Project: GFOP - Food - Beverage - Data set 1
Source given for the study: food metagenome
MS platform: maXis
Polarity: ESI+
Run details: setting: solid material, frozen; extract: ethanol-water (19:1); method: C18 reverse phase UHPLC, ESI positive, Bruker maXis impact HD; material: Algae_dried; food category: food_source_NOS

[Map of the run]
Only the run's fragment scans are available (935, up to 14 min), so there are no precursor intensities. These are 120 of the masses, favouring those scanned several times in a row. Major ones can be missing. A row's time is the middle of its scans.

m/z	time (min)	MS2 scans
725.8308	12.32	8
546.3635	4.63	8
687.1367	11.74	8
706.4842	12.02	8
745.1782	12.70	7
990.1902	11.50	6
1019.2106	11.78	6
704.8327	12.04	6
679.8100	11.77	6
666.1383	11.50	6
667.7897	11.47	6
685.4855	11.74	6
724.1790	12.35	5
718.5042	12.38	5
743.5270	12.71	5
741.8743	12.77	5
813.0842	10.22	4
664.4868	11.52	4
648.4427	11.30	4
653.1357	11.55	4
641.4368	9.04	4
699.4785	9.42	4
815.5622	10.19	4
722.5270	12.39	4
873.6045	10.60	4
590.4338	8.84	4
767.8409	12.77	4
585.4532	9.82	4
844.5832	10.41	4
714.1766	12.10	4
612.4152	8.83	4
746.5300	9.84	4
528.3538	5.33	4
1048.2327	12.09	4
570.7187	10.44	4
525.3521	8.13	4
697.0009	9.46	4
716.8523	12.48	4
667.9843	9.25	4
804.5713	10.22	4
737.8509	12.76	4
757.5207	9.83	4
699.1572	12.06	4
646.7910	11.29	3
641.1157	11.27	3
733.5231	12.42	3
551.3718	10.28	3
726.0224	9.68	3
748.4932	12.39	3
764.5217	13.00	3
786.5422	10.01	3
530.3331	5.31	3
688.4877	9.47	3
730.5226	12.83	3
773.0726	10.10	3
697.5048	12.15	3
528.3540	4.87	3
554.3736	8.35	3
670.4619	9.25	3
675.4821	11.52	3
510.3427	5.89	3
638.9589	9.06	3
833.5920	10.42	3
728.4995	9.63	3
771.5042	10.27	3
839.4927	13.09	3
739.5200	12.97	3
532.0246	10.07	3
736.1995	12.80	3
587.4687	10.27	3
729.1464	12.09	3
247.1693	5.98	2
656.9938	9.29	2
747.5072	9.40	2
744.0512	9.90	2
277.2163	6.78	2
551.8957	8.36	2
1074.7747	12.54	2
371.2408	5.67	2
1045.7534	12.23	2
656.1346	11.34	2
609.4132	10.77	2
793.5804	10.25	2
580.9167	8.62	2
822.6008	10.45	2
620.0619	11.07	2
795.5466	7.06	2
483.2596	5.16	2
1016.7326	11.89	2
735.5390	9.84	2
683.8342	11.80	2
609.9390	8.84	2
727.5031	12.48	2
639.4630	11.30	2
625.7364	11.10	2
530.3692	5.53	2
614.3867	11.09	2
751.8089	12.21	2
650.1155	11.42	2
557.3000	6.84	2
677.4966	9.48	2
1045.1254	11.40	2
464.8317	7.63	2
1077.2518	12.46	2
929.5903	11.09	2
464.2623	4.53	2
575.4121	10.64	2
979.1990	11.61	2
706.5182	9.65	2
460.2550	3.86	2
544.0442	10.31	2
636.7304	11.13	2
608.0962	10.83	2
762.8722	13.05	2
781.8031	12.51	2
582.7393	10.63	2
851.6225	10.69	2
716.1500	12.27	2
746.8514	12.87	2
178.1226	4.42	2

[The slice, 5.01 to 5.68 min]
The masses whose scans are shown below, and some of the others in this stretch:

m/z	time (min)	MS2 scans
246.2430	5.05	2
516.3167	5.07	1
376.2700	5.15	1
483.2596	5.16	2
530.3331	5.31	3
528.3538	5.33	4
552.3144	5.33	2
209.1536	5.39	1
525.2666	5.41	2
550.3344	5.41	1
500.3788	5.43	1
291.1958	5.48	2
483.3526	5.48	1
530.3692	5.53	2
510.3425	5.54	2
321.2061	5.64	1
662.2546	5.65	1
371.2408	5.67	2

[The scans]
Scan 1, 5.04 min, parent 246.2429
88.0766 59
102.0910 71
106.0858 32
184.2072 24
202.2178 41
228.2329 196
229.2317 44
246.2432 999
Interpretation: Composition C14H32NO2+; not identified further. Estimated probability 1.00.
Peak assignments: 246.2432 = C14H32NO2+ (precursor); 228.2329 = C14H30NO+

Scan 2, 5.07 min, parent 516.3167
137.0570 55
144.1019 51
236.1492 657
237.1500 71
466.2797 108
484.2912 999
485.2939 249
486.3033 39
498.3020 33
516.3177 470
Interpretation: Losses from the precursor: CH4O to 484.2912. Low-mass fragments fit 144.1019 C7H14NO2+.

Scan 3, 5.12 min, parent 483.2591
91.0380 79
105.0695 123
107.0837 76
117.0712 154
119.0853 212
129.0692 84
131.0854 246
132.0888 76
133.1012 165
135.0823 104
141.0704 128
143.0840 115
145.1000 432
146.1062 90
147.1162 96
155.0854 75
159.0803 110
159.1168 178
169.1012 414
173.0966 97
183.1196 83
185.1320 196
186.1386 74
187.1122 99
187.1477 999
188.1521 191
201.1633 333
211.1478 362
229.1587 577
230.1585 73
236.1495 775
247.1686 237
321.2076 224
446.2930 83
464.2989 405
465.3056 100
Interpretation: Composition C25H39O9+; not identified further. Estimated probability 0.98.
Peak assignments: 321.2076 = C19H29O4+; 247.1686 = C16H23O2+; 229.1587 = C16H21O+; 211.1478 = C16H19+; 201.1633 = C15H21+; 187.1477 = C14H19+; 187.1122 = C13H15O+; 185.1320 = C14H17+; 173.0966 = C12H13O+; 169.1012 = C13H13+; 159.1168 = C12H15+; 159.0803 = C11H11O+; 155.0854 = C12H11+; 147.1162 = C11H15+; 145.1000 = C11H13+; 141.0704 = C11H9+; 133.1012 = C10H13+; 131.0854 = C10H11+; 129.0692 = C10H9+; 119.0853 = C9H11+; 105.0695 = C8H9+; 91.0380 = C3H7O3+

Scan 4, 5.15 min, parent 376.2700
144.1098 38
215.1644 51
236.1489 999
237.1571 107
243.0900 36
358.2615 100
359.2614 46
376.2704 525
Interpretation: Ion formula probably C19H38NO6+. Estimated probability 0.71.
Peak assignments: 376.2704 = C19H38NO6+ (precursor); 236.1489 = C10H22NO5+; 215.1644 = C12H23O3+

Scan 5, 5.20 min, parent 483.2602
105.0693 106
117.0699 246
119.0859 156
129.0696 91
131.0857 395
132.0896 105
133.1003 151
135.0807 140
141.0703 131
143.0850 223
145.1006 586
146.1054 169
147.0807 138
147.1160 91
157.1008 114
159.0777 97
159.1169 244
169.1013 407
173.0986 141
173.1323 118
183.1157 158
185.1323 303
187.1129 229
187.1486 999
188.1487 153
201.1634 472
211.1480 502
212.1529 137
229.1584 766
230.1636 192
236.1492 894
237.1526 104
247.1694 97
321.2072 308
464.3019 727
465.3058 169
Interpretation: Composition C25H39O9+; not identified further. Estimated probability 0.98.
Peak assignments: 321.2072 = C19H29O4+; 247.1694 = C16H23O2+; 229.1584 = C16H21O+; 211.1480 = C16H19+; 201.1634 = C15H21+; 187.1486 = C14H19+; 185.1323 = C14H17+; 183.1157 = C14H15+; 173.1323 = C13H17+; 169.1013 = C13H13+; 159.1169 = C12H15+; 157.1008 = C12H13+; 147.1160 = C11H15+; 147.0807 = C10H11O+; 145.1006 = C11H13+; 143.0850 = C11H11+; 141.0703 = C11H9+; 135.0807 = C9H11O+; 133.1003 = C10H13+; 131.0857 = C10H11+; 129.0696 = C10H9+; 119.0859 = C9H11+; 117.0699 = C9H9+; 105.0693 = C8H9+

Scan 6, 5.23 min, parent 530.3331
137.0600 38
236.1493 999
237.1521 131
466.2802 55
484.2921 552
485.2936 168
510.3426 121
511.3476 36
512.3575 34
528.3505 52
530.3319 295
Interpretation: Losses from the precursor: C2H6O to 484.2921. Formula candidates: C27H48NO9+, score 0.28.

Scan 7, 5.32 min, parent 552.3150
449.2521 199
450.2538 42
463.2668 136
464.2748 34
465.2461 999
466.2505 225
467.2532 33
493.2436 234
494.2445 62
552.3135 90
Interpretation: Ion formula probably C27H47NNaO9+. Estimated probability 0.51.

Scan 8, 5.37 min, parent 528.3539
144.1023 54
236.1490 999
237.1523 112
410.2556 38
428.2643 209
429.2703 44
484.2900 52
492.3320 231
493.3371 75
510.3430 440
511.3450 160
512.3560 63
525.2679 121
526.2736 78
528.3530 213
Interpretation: Ion C28H50NO8+, likely [M+H]+ of C28H49NO8; structure open. Estimated probability 0.81.
Peak assignments: 528.3530 = C28H50NO8+ (precursor); 510.3430 = C28H48NO7+; 492.3320 = C28H46NO6+; 484.2900 = C25H42NO8+; 428.2643 = C22H38NO7+; 236.1490 = C10H22NO5+; 144.1023 = C7H14NO2+

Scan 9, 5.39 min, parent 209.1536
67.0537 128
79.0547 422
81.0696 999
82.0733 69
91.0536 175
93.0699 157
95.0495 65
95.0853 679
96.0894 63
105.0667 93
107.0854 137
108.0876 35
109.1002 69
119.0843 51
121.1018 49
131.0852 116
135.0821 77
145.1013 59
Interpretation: Composition C13H21O2+; not identified further. Estimated probability 1.00.
Peak assignments: 145.1013 = C11H13+; 131.0852 = C10H11+; 121.1018 = C9H13+; 109.1002 = C8H13+; 107.0854 = C8H11+; 95.0853 = C7H11+; 95.0495 = C6H7O+; 93.0699 = C7H9+; 91.0536 = C7H7+; 81.0696 = C6H9+; 79.0547 = C6H7+; 67.0537 = C5H7+

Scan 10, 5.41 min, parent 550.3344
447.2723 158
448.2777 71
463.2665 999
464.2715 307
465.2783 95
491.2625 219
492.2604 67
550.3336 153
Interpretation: Elutes with scan 8, and the two masses fit one molecule, C28H49NO8, as [M+H]+ there and [M+Na]+ here. That would make the ion C28H49NNaO8+.
Peak assignments: 550.3336 = C28H49NNaO8+ (precursor); 491.2625 = C25H40NaO8+

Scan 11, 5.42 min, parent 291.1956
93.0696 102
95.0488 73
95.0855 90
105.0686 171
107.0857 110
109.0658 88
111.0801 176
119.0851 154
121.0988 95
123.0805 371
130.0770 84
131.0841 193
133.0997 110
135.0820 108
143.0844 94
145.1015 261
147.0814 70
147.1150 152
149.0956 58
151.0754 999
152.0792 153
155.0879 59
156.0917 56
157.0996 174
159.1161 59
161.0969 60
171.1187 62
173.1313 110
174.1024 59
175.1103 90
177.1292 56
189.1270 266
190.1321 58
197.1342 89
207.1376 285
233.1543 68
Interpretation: Composition C18H27O3+; not identified further. Estimated probability 0.99.
Peak assignments: 233.1543 = C15H21O2+; 207.1376 = C13H19O2+; 189.1270 = C13H17O+; 173.1313 = C13H17+; 159.1161 = C12H15+; 151.0754 = C9H11O2+; 149.0956 = C10H13O+; 145.1015 = C11H13+; 143.0844 = C11H11+; 123.0805 = C8H11O+; 119.0851 = C9H11+; 111.0801 = C7H11O+; 107.0857 = C8H11+; 95.0855 = C7H11+; 95.0488 = C6H7O+; 93.0696 = C7H9+

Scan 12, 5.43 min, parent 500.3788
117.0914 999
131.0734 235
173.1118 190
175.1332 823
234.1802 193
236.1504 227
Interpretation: Ion formula probably C24H54NO9+. Estimated probability 0.79.
Peak assignments: 117.0914 = C6H13O2+

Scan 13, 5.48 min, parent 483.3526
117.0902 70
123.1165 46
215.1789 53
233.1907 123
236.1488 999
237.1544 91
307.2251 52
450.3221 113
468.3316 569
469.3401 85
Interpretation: Ion formula probably C24H51O9+. Another ion of the same compound would help confirm this.

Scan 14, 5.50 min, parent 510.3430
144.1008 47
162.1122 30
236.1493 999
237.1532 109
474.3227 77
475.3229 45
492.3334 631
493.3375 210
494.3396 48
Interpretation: Ion C28H48NO7+, likely [M+H]+ of C28H47NO7; structure open. Estimated probability 0.75.
Peak assignments: 492.3334 = C28H46NO6+; 474.3227 = C28H44NO5+; 236.1493 = C10H22NO5+; 144.1008 = C7H14NO2+

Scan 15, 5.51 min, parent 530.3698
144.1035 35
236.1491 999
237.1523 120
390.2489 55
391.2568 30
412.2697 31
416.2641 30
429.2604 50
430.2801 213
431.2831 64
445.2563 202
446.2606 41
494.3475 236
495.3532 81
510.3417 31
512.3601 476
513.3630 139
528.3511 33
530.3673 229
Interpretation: Ion C28H52NO8+, likely [M+H]+ of C28H51NO8; structure open. Estimated probability 0.96.
Peak assignments: 530.3673 = C28H52NO8+ (precursor); 512.3601 = C28H50NO7+; 494.3475 = C28H48NO6+; 430.2801 = C22H40NO7+; 390.2489 = C19H36NO7+; 236.1491 = C10H22NO5+

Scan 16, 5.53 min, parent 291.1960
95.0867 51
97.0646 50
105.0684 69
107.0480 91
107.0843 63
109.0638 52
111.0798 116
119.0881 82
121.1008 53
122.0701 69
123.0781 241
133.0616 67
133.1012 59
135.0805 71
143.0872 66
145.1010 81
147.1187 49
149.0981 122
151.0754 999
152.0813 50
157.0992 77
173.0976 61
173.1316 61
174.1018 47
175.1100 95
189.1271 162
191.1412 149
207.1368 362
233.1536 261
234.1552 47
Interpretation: Composition C18H27O3+; not identified further. Estimated probability 0.99.
Peak assignments: 233.1536 = C15H21O2+; 207.1368 = C13H19O2+; 189.1271 = C13H17O+; 173.1316 = C13H17+; 151.0754 = C9H11O2+; 145.1010 = C11H13+; 135.0805 = C9H11O+; 133.1012 = C10H13+; 121.1008 = C9H13+; 111.0798 = C7H11O+; 109.0638 = C7H9O+; 107.0843 = C8H11+; 107.0480 = C7H7O+; 97.0646 = C6H9O+

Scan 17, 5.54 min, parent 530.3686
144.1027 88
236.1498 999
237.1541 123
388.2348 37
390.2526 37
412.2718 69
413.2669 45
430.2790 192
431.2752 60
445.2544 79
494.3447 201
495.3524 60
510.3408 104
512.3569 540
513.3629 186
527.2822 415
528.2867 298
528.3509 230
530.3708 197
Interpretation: Ion C28H52NO8+, likely [M+H]+ of C28H51NO8; structure open. Estimated probability 0.94.
Peak assignments: 530.3708 = C28H52NO8+ (precursor); 512.3569 = C28H50NO7+; 494.3447 = C28H48NO6+; 430.2790 = C22H40NO7+; 413.2669 = C26H37O4+; 236.1498 = C10H22NO5+

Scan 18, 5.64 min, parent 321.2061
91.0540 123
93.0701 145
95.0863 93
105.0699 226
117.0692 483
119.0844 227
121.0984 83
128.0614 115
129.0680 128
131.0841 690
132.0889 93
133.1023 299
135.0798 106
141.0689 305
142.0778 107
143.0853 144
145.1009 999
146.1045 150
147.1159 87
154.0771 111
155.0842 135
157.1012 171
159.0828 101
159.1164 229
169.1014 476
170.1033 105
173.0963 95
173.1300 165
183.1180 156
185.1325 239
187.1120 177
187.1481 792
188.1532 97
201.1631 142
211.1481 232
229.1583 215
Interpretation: Ion C19H29O4+, likely [M+H]+ of C19H28O4; structure open. Estimated probability 0.77.
Peak assignments: 229.1583 = C16H21O+; 211.1481 = C16H19+; 201.1631 = C15H21+; 187.1481 = C14H19+; 187.1120 = C13H15O+; 185.1325 = C14H17+; 173.0963 = C12H13O+; 169.1014 = C13H13+; 159.1164 = C12H15+; 157.1012 = C12H13+; 154.0771 = C12H10+•; 147.1159 = C11H15+; 145.1009 = C11H13+; 143.0853 = C11H11+; 142.0778 = C11H10+•; 141.0689 = C11H9+; 135.0798 = C9H11O+; 128.0614 = C10H8+•; 119.0844 = C9H11+; 117.0692 = C9H9+; 105.0699 = C8H9+; 95.0863 = C7H11+; 93.0701 = C7H9+; 91.0540 = C7H7+

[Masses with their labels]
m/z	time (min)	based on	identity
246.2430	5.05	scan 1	C14H32NO2+
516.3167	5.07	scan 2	unknown
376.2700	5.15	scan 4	tentatively C19H38NO6+
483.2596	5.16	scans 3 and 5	C25H39O9+
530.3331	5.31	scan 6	unknown
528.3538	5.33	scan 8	probably C28H49NO8 [M+H]+
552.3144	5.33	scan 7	tentatively C27H47NNaO9+
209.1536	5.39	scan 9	C13H21O2+
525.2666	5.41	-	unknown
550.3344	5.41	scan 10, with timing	probably [M+Na]+ of the molecule that gives 528.3538 (C28H49NO8)
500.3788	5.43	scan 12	tentatively C24H54NO9+
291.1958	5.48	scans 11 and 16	C18H27O3+
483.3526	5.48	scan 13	tentatively C24H51O9+
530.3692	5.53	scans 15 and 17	probably C28H51NO8 [M+H]+
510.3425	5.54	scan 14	probably C28H47NO7 [M+H]+
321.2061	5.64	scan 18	probably C19H28O4 [M+H]+
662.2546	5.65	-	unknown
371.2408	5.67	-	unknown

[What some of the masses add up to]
- At 5.33 min, 2 masses probably come from one molecule, C28H49NO8: 528.3538 [M+H]+ and 550.3344 [M+Na]+.